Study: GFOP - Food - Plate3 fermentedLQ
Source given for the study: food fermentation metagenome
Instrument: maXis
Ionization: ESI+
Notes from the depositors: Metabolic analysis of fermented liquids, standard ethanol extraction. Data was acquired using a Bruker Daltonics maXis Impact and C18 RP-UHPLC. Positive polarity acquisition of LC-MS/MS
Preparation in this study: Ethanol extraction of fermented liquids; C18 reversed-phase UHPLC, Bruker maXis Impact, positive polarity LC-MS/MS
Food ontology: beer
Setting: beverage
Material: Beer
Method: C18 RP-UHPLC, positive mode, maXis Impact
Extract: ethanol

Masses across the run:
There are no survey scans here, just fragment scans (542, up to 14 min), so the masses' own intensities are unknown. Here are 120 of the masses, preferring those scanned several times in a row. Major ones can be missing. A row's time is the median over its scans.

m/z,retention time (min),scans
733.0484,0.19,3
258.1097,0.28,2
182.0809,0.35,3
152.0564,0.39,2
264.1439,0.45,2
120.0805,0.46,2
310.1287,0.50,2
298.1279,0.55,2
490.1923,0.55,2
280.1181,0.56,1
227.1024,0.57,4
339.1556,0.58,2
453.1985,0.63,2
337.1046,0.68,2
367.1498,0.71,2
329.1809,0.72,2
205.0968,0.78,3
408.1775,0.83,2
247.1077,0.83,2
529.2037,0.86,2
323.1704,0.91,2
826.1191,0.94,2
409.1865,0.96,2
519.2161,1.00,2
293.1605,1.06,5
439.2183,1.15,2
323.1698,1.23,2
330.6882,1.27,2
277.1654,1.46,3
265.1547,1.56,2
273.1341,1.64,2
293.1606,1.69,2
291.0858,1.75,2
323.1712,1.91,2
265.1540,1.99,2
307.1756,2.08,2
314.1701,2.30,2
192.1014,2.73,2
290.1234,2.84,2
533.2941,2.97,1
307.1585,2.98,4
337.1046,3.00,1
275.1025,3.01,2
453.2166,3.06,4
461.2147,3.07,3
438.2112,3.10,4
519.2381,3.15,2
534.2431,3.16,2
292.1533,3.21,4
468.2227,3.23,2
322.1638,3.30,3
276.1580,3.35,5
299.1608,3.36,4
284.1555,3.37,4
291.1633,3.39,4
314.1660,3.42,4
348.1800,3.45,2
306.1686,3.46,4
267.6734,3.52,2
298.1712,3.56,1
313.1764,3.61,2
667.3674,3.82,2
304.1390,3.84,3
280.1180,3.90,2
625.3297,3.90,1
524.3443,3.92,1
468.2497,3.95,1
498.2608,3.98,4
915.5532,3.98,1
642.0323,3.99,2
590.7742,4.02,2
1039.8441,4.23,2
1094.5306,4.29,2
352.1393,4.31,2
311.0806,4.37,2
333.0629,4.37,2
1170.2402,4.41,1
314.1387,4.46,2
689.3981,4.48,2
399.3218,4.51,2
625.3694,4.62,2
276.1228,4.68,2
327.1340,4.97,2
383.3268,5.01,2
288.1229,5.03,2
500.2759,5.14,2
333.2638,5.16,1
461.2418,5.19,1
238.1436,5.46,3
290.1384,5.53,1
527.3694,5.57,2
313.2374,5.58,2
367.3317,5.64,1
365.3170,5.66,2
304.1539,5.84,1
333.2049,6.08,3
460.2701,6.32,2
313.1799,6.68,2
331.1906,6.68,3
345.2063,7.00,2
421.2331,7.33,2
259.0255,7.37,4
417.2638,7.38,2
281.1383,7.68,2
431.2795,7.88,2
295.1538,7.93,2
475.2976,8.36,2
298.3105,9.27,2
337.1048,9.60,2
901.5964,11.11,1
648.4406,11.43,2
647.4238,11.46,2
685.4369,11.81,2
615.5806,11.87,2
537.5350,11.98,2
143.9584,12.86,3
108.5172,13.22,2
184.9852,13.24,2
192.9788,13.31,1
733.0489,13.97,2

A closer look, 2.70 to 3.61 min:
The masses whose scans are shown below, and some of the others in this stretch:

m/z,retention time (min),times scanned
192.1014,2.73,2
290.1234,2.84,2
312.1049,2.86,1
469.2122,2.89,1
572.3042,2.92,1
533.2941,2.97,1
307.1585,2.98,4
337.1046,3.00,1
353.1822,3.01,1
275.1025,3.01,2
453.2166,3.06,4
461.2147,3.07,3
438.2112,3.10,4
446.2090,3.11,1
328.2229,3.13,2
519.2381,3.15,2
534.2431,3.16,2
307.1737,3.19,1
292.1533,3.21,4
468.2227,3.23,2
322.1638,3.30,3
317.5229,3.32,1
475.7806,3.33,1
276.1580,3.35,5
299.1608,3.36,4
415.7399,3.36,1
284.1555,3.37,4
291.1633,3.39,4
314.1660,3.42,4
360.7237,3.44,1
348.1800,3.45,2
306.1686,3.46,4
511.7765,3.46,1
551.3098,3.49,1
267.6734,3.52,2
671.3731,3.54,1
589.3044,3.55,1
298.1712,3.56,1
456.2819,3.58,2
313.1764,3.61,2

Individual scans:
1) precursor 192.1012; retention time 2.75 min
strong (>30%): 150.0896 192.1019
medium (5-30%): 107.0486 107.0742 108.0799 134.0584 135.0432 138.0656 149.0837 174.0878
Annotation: Losses from the precursor: C2H2O to 150.0896. Small ions: 138.0656 C6H8N3O+, 108.0799 C7H10N+.

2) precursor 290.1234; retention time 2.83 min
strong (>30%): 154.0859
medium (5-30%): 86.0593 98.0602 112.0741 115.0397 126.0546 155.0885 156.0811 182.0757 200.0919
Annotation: Likely formula C12H19NO7 ([M+H]+, ion C12H20NO7+). Estimated probability 0.82. Class: Carboxylic acids and derivatives.
Annotated peaks: 200.0919 = C9H14NO4+ (loss of C3H6O3); 156.0811 = C11H10N+; 154.0859 = C8H12NO2+; 126.0546 = C6H8NO2+; 98.0602 = C5H8NO+; 86.0593 = C4H8NO+

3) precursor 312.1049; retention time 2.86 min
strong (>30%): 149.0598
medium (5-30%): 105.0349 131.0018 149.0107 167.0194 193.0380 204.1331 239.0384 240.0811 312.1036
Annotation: Elutes with scan 2, and the two masses fit one molecule, C12H19NO7, as [M+H]+ there and [M+Na]+ here. So this ion is probably C12H19NNaO7+.
Annotated peaks: 312.1036 = precursor; 149.0598 = C9H9O2+

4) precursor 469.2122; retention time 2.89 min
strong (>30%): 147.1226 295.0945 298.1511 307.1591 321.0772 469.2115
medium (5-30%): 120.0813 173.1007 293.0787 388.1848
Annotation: Losses from the precursor: C6H10O5 to 307.1591.

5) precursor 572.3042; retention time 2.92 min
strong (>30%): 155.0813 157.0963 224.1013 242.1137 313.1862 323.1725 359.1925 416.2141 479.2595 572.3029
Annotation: Likely formula C24H41N7O9 ([M+H]+, ion C24H42N7O9+). Estimated probability 0.99. Class: Polypeptides.
Annotated peaks: 572.3029 = precursor; 479.2595 = C22H35N6O6+ (loss of C2H7NO3); 359.1925 = C15H27N4O6+; 323.1725 = C17H25NO5+•; 224.1013 = C8H12N6O2+•; 157.0963 = C7H13N2O2+; 155.0813 = C7H11N2O2+
Ranked candidates for C24H41N7O9 [M+H]+: CC(C)C(NC(=O)CN)C(=O)NCC(=O)N1CCCC1C(=O)NC(CO)C(=O)NC(C(=O)NCC(=O)O)C(C)C (in silico) (0.07); CC(C)C(NC(=O)C(CO)NC(=O)CNC(=O)C1CCCN1C(=O)C(NC(=O)CN)C(C)C)C(=O)NCC(=O)O (0.06); other (0.87)

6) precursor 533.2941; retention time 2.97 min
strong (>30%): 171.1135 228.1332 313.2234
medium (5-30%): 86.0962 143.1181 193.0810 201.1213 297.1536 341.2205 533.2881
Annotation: Small ions: 143.1181 C7H15N2O+, 86.0962 C5H12N+. Often a marker: 86.0962 (leucine or isoleucine immonium); isomers are possible.

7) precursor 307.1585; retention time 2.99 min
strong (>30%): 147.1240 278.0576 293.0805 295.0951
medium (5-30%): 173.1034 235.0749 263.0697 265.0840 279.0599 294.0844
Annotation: Likely metal adduct ion. Estimated probability 0.56.

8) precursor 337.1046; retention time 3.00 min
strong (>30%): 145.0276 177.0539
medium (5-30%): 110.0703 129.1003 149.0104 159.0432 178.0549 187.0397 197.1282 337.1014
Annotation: Small ions: 110.0703 C5H8N3+.

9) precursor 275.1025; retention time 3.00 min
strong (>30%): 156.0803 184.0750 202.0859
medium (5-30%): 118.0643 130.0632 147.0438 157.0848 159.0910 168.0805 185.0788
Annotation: C14H15N2O4+ fits the precursor's mass; [M+H]+ of C14H14N2O4. Structure not assigned.
Annotated peaks: 202.0859 = C12H12NO2+ (loss of C2H3NO2); 184.0750 = C12H10NO+ (loss of C2H5NO3); 168.0805 = C12H10N+; 159.0910 = C10H11N2+; 156.0803 = C11H10N+; 147.0438 = C9H7O2+; 118.0643 = C8H8N+

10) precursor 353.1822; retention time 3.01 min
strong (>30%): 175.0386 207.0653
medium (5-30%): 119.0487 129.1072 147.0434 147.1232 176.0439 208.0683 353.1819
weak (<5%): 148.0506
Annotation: Likely formula C16H24N4O5 ([M+H]+, ion C16H25N4O5+). Estimated probability 0.98.
Annotated peaks: 353.1819 = precursor; 207.0653 = C11H11O4+; 175.0386 = C10H7O3+; 147.1232 = C5H15N4O+; 147.0434 = C9H7O2+; 119.0487 = C8H7O+
Ranked candidates for C16H24N4O5 [M+H]+: COc1cc(C=CC(=O)NCCC(O)CN=C(N)N)cc(OC)c1O (in silico) (0.15); COc1cc(C=CC(=O)NCC(O)CCN=C(N)N)cc(OC)c1O (in silico) (0.03); other (0.82)

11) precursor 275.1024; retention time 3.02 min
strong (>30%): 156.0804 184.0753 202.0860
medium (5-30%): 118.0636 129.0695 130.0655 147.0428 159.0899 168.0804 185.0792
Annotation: Formula candidates: C14H15N2O4+, score 0.89. If right, neutral C14H14N2O4, [M+H]+. If C14H15N2O4+: assigned product ions: 202.0860 C12H12NO2+, 184.0753 C12H10NO+, 168.0804 C12H10N+, 156.0804 C11H10N+, 147.0428 C9H7O2+, 130.0655 C9H8N+, 129.0695 C10H9+.

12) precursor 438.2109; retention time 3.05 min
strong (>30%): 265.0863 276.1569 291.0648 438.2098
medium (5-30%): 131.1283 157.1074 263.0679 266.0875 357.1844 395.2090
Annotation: Losses from the precursor: C6H10O5 to 276.1569. Small ions: 157.1074 C6H13N4O+, 131.1283 C5H15N4+.

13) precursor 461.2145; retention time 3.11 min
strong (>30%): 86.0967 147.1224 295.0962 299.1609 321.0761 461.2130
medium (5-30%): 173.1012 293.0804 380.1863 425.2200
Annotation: Losses from the precursor: C6H10O5 to 299.1609. Small ions: 86.0967 C5H12N+. Often a marker: 86.0967 (leucine or isoleucine immonium); isomers are possible.

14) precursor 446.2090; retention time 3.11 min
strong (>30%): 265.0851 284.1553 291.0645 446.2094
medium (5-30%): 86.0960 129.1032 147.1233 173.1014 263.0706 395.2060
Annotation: Losses from the precursor: C6H10O5 to 284.1553. Small ions: 147.1233 C5H15N4O+, 86.0960 C5H12N+. Often a marker: 86.0960 (leucine or isoleucine immonium); isomers are possible.

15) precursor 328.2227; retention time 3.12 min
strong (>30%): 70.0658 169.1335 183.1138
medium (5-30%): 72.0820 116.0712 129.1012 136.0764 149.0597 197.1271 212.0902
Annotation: Best ion formula, uncertain: C16H30N3O4+. Estimated probability 0.80. Class: Carboxylic acids and derivatives.
Annotated peaks: 197.1271 = C10H17N2O2+; 169.1335 = C9H17N2O+; 149.0597 = C9H9O2+; 129.1012 = C6H13N2O+; 116.0712 = C5H10NO2+; 70.0658 = C4H8N+
Ranked candidates for C16H29N3O4 [M+H]+: Pro-Val-Ile, CCC(C)C(NC(=O)C(NC(=O)C1CCCN1)C(C)C)C(=O)O (0.32); Diprotin B, CC(C)CC(NC(=O)C1CCCN1C(=O)C(N)C(C)C)C(=O)O (0.11); CCC(C)C(NC(=O)C1CCCN1C(=O)C(N)C(C)C)C(=O)O (0.04); other (0.53)

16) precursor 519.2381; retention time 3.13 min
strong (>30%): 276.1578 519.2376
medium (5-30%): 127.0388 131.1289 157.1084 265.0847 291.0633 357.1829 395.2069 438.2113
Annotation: Small ions: 131.1289 C5H15N4+, 127.0388 C6H7O3+.

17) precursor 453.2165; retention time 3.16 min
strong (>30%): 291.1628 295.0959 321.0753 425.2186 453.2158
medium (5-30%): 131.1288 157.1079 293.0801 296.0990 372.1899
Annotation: Losses from the precursor: C6H10O5 to 291.1628. Small ions: 157.1079 C6H13N4O+, 131.1288 C5H15N4+.

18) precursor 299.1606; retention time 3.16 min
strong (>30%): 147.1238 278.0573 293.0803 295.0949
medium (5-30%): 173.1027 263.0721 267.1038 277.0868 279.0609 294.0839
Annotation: Small ions: 147.1238 C5H15N4O+.

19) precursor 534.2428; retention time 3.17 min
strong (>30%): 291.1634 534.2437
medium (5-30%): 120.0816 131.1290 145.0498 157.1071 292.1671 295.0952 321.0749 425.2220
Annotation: Small ions: 131.1290 C5H15N4+.

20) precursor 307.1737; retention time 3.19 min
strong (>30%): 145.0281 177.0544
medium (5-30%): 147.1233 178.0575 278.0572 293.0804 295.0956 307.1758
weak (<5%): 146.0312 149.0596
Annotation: Small ions: 147.1233 C5H15N4O+. Formula candidates: C13H24N4NaO3+, score 0.10.

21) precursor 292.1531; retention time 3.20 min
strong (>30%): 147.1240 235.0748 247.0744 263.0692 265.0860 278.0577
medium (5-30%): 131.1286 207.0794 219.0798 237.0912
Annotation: Small ions: 147.1240 C5H15N4O+, 131.1286 C5H15N4+.

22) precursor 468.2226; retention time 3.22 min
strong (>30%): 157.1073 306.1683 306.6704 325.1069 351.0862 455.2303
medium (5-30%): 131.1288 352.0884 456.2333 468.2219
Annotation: Losses from the precursor: C6H10O5 to 306.1683. Small ions: 157.1073 C6H13N4O+, 131.1288 C5H15N4+.

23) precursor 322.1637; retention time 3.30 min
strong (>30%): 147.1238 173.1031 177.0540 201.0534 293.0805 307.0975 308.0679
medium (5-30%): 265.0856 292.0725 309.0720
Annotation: Small ions: 147.1238 C5H15N4O+.

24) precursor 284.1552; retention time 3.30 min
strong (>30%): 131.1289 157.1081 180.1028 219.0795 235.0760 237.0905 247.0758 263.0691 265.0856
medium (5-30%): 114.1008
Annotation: Small ions: 157.1081 C6H13N4O+, 131.1289 C5H15N4+.

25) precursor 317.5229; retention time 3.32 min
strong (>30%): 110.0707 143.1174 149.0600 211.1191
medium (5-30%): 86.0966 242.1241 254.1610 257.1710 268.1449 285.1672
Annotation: Small ions: 110.0707 C5H8N3+, 86.0966 C5H12N+. Often a marker: 110.0707 (histidine immonium), 86.0966 (leucine or isoleucine immonium); isomers are possible.

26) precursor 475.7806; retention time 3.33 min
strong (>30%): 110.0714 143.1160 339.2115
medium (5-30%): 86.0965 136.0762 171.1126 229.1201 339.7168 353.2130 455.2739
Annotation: Small ions: 171.1126 C8H15N2O2+, 86.0965 C5H12N+. Often a marker: 86.0965 (leucine or isoleucine immonium); isomers are possible.

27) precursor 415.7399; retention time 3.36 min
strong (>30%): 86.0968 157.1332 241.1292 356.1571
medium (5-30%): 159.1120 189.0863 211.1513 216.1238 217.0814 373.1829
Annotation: Small ions: 157.1332 C8H17N2O+, 86.0968 C5H12N+. Often a marker: 86.0968 (leucine or isoleucine immonium); isomers are possible.

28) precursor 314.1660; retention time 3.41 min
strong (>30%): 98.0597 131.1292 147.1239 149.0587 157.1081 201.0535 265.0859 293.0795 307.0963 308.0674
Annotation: Small ions: 157.1081 C6H13N4O+, 147.1239 C5H15N4O+, 131.1292 C5H15N4+, 98.0597 C5H8NO+.

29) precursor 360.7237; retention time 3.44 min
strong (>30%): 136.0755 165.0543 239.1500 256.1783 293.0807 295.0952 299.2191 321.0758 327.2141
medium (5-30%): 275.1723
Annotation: Small ions: 136.0755 C8H10NO+. Often a marker: 136.0755 (tyrosine immonium); isomers are possible.

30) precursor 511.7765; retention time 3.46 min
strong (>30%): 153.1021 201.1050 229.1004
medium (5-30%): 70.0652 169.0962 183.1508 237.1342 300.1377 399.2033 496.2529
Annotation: Small ions: 153.1021 C8H13N2O+, 70.0652 C4H8N+.

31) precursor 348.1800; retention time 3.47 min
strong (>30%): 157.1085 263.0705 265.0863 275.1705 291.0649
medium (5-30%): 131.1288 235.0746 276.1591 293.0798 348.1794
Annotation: Small ions: 131.1288 C5H15N4+.

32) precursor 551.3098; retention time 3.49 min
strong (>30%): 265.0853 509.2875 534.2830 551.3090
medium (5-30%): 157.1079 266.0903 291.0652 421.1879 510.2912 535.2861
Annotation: [M+H]+ of C28H38N8O4; best candidate, uncertain: Hordatine A, NC(N)=NCCCCNC(=O)C=Cc1ccc2c(c1)C(C(=O)NCCCCN=C(N)N)C(c1ccc(O)cc1)O2. Estimated probability 0.66.
Annotated peaks: 551.3090 = precursor; 534.2830 = C28H36N7O4+ (loss of NH3); 509.2875 = C27H37N6O4+ (loss of CH2N2); 265.0853 = C17H13O3+; 157.1079 = C6H13N4O+
Ranked candidates for C28H38N8O4 [M+H]+: Hordatine A, NC(N)=NCCCCNC(=O)C=Cc1ccc2c(c1)C(C(=O)NCCCCN=C(N)N)C(c1ccc(O)cc1)O2 (0.66); NNC=NCCCCNC(=O)C=Cc1ccc2c(c1)C(C(=O)NCCCCN=CNN)C(c1ccc(O)cc1)O2 (0.04); other (0.30)

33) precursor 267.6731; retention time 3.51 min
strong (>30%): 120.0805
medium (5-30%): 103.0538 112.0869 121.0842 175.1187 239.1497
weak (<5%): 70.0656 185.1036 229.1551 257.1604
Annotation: No confident match or formula.

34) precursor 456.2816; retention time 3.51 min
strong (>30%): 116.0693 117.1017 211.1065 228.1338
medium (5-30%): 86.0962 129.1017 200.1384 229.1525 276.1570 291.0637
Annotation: Likely formula C21H37N5O6 ([M+H]+, ion C21H38N5O6+). Estimated probability 0.94.
Annotated peaks: 228.1338 = C10H18N3O3+; 211.1065 = C10H15N2O3+; 200.1384 = C9H18N3O2+; 129.1017 = C6H13N2O+; 117.1017 = C5H13N2O+; 86.0962 = C5H12N+
Ranked candidates for C21H37N5O6 [M+H]+: CCC(C)C(NC(=O)C(CCC(N)=O)NC(=O)C(N)C(C)C)C(=O)N1CCCC1C(=O)O (in silico) (0.08); CC(C)CC(NC(=O)C(CCC(N)=O)NC(=O)C(N)C(C)C)C(=O)N1CCCC1C(=O)O (in silico) (0.05); other (0.87)

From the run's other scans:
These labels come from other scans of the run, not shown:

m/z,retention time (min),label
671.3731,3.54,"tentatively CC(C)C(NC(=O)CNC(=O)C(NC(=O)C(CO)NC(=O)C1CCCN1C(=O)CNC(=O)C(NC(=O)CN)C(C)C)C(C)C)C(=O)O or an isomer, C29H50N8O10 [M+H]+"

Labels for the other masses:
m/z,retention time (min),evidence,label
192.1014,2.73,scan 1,no label
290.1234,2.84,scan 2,probably C12H19NO7 [M+H]+
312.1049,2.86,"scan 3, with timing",probably [M+Na]+ of the molecule that gives 290.1234 (C12H19NO7)
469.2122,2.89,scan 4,no label
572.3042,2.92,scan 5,probably C24H41N7O9 [M+H]+
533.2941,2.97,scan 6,no label
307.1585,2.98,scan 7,probably a metal adduct ion
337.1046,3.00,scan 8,no label
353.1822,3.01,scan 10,probably C16H24N4O5 [M+H]+
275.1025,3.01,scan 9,probably C14H14N2O4 [M+H]+
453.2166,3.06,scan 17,no label
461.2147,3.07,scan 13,no label
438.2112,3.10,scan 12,no label
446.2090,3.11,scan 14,no label
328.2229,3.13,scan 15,tentatively C16H30N3O4+
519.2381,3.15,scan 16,no label
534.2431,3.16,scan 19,no label
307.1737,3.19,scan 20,no label
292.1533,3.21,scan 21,no label
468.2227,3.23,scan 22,no label
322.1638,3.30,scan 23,no label
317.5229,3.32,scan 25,no label
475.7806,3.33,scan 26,no label
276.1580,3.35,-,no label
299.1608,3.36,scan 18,no label
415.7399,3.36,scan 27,no label
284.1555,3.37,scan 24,no label
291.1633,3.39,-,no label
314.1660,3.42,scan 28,no label
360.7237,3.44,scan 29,no label
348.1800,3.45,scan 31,no label
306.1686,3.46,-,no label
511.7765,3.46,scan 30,no label
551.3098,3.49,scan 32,"tentatively Hordatine A, C28H38N8O4 [M+H]+"
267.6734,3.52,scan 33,no label
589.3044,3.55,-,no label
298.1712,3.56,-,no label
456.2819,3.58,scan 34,probably C21H37N5O6 [M+H]+
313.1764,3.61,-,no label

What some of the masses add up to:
- At 2.84 min, 2 masses probably come from one molecule, C12H19NO7: 290.1234 [M+H]+ and 312.1049 [M+Na]+.